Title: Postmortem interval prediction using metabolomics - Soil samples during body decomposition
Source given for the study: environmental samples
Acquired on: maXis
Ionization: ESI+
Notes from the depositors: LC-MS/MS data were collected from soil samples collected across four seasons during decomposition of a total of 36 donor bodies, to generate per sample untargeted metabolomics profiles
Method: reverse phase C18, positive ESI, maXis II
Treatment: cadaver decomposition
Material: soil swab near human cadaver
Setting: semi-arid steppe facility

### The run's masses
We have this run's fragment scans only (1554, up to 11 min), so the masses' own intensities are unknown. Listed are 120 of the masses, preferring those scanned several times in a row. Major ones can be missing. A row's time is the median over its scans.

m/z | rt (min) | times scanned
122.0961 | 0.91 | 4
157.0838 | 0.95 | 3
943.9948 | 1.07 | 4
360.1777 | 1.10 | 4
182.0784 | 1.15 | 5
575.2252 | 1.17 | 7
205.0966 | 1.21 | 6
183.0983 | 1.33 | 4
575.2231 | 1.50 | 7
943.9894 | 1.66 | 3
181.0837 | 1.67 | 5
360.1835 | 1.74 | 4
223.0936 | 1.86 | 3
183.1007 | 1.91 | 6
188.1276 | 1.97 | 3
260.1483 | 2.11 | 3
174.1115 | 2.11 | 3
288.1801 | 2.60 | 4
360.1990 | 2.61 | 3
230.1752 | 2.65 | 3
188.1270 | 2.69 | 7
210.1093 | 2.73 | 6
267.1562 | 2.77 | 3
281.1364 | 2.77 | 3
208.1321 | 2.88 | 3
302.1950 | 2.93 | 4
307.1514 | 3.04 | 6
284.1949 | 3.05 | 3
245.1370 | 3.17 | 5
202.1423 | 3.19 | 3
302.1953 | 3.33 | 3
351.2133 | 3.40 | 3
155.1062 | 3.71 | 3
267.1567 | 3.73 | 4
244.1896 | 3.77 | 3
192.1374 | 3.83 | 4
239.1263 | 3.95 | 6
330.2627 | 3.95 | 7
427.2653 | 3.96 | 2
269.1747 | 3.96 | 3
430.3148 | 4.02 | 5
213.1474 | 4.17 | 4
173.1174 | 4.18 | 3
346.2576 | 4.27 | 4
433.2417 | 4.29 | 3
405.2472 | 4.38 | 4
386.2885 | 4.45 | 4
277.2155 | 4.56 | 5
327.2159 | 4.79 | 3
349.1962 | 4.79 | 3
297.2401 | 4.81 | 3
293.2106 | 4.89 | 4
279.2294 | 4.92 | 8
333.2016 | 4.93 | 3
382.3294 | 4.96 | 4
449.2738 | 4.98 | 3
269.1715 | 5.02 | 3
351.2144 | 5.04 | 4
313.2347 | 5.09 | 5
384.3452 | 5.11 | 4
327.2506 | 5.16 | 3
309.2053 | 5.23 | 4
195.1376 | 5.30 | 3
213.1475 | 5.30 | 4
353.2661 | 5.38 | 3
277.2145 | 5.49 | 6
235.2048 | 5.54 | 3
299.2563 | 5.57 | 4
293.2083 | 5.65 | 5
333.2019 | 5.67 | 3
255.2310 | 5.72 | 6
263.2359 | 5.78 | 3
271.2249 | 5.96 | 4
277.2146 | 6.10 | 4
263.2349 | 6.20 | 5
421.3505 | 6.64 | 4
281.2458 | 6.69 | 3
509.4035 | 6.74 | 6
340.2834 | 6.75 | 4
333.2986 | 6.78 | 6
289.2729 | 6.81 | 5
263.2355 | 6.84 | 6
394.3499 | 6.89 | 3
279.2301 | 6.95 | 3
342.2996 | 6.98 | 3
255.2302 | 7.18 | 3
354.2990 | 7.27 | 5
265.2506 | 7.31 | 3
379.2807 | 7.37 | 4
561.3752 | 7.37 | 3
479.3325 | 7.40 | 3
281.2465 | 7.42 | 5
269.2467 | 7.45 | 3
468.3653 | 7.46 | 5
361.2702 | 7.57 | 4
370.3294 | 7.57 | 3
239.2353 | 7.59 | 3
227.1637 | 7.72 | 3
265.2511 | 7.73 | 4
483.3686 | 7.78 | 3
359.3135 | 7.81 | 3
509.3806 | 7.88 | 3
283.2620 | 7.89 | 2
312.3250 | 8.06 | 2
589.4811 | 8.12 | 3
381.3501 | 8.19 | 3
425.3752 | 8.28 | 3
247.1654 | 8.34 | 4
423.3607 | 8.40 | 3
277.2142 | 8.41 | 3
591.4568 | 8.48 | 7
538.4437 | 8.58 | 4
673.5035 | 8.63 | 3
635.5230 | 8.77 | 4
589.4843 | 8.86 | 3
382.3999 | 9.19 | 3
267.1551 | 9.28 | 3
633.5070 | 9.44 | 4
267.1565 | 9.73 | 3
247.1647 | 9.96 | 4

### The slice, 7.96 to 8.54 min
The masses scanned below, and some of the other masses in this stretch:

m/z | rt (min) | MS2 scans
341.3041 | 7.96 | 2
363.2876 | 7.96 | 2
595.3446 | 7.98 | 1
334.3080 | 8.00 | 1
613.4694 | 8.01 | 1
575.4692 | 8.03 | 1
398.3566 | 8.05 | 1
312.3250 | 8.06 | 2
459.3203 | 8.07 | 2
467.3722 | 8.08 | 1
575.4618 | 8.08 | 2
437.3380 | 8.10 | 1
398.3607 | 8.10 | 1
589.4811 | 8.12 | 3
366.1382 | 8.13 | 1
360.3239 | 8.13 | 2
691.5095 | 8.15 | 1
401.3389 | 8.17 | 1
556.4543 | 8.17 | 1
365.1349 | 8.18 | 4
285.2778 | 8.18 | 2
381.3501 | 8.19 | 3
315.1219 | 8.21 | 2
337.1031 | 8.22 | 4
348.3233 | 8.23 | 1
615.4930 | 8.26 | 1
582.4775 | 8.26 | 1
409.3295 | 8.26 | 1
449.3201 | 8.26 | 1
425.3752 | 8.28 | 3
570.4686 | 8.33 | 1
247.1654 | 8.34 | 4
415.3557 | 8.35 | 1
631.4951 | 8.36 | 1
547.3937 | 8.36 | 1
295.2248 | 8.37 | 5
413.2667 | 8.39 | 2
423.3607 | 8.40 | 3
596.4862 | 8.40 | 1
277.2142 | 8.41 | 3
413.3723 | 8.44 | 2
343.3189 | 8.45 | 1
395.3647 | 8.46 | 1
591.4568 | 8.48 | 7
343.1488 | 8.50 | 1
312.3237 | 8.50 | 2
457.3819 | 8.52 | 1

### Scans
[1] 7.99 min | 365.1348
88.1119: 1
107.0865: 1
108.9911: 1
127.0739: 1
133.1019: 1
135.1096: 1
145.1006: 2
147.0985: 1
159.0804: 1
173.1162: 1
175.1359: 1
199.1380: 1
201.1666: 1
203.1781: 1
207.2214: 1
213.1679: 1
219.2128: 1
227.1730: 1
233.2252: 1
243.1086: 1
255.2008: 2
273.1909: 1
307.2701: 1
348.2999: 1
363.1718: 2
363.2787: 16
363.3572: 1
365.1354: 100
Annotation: Best ion formula, uncertain: C20H22NaO5+. Another ion of the same compound would help confirm this.

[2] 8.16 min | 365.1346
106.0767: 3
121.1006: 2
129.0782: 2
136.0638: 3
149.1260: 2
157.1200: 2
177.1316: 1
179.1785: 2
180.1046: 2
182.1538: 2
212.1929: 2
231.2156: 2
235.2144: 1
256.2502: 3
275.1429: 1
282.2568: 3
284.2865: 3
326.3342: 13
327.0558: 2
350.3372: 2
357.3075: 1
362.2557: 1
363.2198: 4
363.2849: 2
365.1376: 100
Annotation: The ion is C20H22NaO5+. Another ion of the same compound would help confirm this.

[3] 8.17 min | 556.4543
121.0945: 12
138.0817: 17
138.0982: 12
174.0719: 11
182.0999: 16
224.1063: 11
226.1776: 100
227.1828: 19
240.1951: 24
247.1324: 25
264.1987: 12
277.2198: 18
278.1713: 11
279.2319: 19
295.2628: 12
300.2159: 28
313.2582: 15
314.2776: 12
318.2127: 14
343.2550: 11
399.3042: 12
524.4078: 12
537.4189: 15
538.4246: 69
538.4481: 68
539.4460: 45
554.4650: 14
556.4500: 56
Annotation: Best ion formula, uncertain: C32H62NO6+. Estimated probability 0.60.
Assigned peaks:
- 538.4481 C32H60NO5+ (loss of H2O)
- 300.2159 C16H30NO4+
- 295.2628 C19H35O2+
- 279.2319 C18H31O2+
- 264.1987 C16H26NO2+
- 247.1324 C15H19O3+
- 240.1951 C14H26NO2+
- 226.1776 C13H24NO2+

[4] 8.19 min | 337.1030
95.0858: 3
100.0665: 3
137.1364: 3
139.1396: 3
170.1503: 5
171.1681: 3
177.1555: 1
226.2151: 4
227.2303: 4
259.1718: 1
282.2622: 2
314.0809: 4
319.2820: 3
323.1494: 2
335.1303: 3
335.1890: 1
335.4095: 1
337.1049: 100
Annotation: Best ion formula, uncertain: C18H18NaO5+. Another ion of the same compound would help confirm this.

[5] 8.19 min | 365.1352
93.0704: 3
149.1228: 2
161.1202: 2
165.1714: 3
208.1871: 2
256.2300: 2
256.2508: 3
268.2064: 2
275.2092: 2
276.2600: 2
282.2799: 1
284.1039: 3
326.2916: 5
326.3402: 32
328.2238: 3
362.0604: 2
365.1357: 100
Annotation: The ion is C20H22NaO5+. Another ion of the same compound would help confirm this.

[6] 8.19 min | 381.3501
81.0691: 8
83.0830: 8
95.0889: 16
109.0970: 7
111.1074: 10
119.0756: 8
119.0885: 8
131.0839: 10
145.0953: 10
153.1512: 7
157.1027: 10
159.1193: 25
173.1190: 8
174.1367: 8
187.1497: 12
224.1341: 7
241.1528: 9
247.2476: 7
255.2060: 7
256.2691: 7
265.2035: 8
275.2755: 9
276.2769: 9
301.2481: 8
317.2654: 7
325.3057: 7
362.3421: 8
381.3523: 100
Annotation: Best ion formula, uncertain: C28H45+. A better scan would help confirm this.

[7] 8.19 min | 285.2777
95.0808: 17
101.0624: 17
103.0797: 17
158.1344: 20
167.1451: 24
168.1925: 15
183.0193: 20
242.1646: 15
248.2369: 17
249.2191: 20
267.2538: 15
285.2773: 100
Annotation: Best ion formula, uncertain: C18H37O2+. A better scan would help confirm this. Some main peaks are unassigned, so the spectrum may be mixed.

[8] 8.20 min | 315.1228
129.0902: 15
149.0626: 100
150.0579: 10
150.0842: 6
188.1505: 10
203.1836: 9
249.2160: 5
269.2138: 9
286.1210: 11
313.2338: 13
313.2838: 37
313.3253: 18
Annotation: Best ion formula, uncertain: C18H19O5+. A better scan would help confirm this. Some main peaks are unassigned, so the spectrum may be mixed.

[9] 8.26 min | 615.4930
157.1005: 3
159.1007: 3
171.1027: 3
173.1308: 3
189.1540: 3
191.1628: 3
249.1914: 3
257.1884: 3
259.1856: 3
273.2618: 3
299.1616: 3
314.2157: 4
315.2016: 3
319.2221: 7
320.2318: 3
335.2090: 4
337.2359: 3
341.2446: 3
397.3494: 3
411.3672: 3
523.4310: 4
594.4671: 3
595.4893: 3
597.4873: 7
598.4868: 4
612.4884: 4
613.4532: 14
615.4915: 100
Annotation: Losses from the precursor: H2O to 597.4873, HF to 595.4893. No confident formula. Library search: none.

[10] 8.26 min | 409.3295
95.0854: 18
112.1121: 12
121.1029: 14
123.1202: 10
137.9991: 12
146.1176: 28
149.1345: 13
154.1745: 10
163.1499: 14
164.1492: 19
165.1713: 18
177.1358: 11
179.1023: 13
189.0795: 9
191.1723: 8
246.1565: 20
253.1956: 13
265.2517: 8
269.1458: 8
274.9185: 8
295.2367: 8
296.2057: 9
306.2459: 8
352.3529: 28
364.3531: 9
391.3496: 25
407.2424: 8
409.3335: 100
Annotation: Fragments with one fitting formula: 163.1499 C12H19+, 121.1029 C9H13+, 112.1121 C7H14N+. No confident formula. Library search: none.

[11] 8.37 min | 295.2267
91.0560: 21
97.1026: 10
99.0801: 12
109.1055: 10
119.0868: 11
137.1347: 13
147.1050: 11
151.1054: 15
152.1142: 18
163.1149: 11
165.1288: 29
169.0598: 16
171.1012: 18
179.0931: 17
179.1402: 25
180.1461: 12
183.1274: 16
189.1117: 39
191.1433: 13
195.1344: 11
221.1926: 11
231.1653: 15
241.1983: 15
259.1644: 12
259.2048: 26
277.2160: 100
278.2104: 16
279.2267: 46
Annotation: Losses from the precursor: H2O to 277.2160, 2 H2O to 259.2048. Fragments with one fitting formula: 97.1026 C7H13+. No confident formula. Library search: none.

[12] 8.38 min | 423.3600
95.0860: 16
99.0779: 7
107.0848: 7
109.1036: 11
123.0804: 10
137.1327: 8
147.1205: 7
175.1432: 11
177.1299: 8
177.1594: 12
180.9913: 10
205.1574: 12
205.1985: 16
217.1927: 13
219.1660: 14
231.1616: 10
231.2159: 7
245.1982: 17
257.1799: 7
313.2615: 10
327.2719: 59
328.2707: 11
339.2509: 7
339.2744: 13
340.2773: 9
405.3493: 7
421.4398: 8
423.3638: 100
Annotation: Best ion formula, uncertain: C30H47O+. A better scan would help confirm this.

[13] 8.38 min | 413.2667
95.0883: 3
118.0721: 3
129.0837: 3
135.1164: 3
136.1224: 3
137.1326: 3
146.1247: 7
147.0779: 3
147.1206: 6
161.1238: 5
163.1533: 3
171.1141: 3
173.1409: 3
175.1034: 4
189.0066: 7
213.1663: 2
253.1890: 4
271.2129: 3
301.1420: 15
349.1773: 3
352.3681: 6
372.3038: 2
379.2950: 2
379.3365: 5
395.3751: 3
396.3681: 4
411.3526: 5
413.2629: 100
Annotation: Best ion formula, uncertain: C24H38NaO4+. A better scan would help confirm this.

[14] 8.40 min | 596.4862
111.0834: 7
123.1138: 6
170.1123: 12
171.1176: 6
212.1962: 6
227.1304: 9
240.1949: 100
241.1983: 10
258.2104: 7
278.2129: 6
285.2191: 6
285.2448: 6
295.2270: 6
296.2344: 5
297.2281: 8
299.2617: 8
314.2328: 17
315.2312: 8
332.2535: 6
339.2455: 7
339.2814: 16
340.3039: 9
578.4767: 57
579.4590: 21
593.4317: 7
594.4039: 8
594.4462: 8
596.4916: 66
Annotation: Best ion formula, uncertain: C35H66NO6+. Estimated probability 0.60.
Assigned peaks:
- 596.4916 C35H66NO6+ precursor
- 579.4590 C35H63O6+ (loss of NH3)
- 578.4767 C35H64NO5+ (loss of H2O)
- 315.2312 C21H31O2+
- 314.2328 C17H32NO4+
- 295.2270 C18H31O3+
- 285.2191 C20H29O+
- 278.2129 C17H28NO2+
- 240.1949 C14H26NO2+

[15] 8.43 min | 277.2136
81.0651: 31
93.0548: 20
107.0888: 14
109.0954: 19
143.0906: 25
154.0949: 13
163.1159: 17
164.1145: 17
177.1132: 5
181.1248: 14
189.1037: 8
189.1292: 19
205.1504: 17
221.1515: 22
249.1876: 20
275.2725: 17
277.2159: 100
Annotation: Best ion formula, uncertain: C18H29O2+. Another ion of the same compound would help confirm this.

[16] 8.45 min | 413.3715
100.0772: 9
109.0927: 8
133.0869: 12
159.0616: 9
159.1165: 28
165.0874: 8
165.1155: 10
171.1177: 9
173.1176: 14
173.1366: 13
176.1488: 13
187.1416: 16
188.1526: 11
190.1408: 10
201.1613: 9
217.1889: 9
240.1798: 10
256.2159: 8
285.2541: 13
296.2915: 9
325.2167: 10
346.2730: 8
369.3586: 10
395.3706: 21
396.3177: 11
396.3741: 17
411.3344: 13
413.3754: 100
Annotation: Best ion formula, uncertain: C29H49O+. A better scan would help confirm this.

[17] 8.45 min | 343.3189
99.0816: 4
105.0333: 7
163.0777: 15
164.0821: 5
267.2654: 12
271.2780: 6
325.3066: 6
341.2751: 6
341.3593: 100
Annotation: Best ion formula, uncertain: C21H43O3+. Some main peaks are unassigned, so the spectrum may be mixed.

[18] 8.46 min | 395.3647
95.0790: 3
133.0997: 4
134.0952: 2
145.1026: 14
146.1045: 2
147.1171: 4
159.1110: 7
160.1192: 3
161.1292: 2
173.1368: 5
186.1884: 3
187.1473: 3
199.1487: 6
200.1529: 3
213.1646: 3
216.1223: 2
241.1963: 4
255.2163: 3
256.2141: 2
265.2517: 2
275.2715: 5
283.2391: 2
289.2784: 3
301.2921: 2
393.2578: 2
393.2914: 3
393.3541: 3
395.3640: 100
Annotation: Best ion formula, uncertain: C29H47+.

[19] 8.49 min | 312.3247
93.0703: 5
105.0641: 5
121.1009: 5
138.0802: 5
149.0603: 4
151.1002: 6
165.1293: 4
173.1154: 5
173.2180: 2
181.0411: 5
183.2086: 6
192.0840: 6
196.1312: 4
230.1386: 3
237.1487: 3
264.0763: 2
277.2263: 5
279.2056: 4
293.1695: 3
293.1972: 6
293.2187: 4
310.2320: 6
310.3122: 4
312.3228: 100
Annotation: Best ion formula, uncertain: C20H42NO+. A better scan would help confirm this.

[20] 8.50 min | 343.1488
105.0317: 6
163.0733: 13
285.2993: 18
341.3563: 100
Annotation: Best ion formula, uncertain: C20H23O5+. A better scan would help confirm this. Some main peaks are unassigned, so the spectrum may be mixed.

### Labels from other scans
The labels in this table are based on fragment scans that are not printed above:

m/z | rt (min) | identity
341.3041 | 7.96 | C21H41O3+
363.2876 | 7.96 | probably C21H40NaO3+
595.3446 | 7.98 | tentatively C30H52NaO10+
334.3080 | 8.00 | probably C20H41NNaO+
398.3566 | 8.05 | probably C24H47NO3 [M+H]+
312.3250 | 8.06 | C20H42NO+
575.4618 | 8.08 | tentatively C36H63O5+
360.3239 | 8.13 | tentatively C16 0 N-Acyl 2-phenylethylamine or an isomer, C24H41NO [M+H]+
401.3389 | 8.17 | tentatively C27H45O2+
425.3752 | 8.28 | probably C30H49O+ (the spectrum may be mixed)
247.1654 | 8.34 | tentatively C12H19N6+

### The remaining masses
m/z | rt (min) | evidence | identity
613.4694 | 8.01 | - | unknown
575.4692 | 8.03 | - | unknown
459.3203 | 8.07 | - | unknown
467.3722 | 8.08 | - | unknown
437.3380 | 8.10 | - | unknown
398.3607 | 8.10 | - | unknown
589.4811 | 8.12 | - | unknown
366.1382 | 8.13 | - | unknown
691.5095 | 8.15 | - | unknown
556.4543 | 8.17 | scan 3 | tentatively C32H62NO6+
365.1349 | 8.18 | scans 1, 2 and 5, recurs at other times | tentatively C20H22NaO5+ (perhaps background, or a peak's tail)
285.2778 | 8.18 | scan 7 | tentatively C18H37O2+ (the spectrum may be mixed)
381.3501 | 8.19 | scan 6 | tentatively C28H45+
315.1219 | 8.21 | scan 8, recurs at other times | tentatively C18H19O5+ (the spectrum may be mixed) (perhaps background, or a peak's tail)
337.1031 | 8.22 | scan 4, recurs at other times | tentatively C18H18NaO5+ (perhaps background, or a peak's tail)
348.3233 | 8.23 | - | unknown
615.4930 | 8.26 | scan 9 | unknown
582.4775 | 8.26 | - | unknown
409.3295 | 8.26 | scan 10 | unknown
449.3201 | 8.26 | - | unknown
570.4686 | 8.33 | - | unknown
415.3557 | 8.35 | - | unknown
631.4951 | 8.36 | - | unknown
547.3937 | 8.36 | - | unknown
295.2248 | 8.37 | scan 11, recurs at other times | unknown (perhaps background, or a peak's tail)
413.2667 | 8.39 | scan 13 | tentatively C24H38NaO4+
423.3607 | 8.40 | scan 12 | tentatively C30H47O+
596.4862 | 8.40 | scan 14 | tentatively C35H66NO6+
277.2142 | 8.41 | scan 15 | tentatively C18H29O2+
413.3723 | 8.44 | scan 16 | tentatively C29H49O+
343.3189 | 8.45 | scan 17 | tentatively C21H43O3+ (the spectrum may be mixed)
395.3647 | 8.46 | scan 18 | tentatively C29H47+
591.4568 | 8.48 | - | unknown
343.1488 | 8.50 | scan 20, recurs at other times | tentatively C20H23O5+ (the spectrum may be mixed) (perhaps background, or a peak's tail)
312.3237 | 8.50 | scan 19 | tentatively C20H42NO+
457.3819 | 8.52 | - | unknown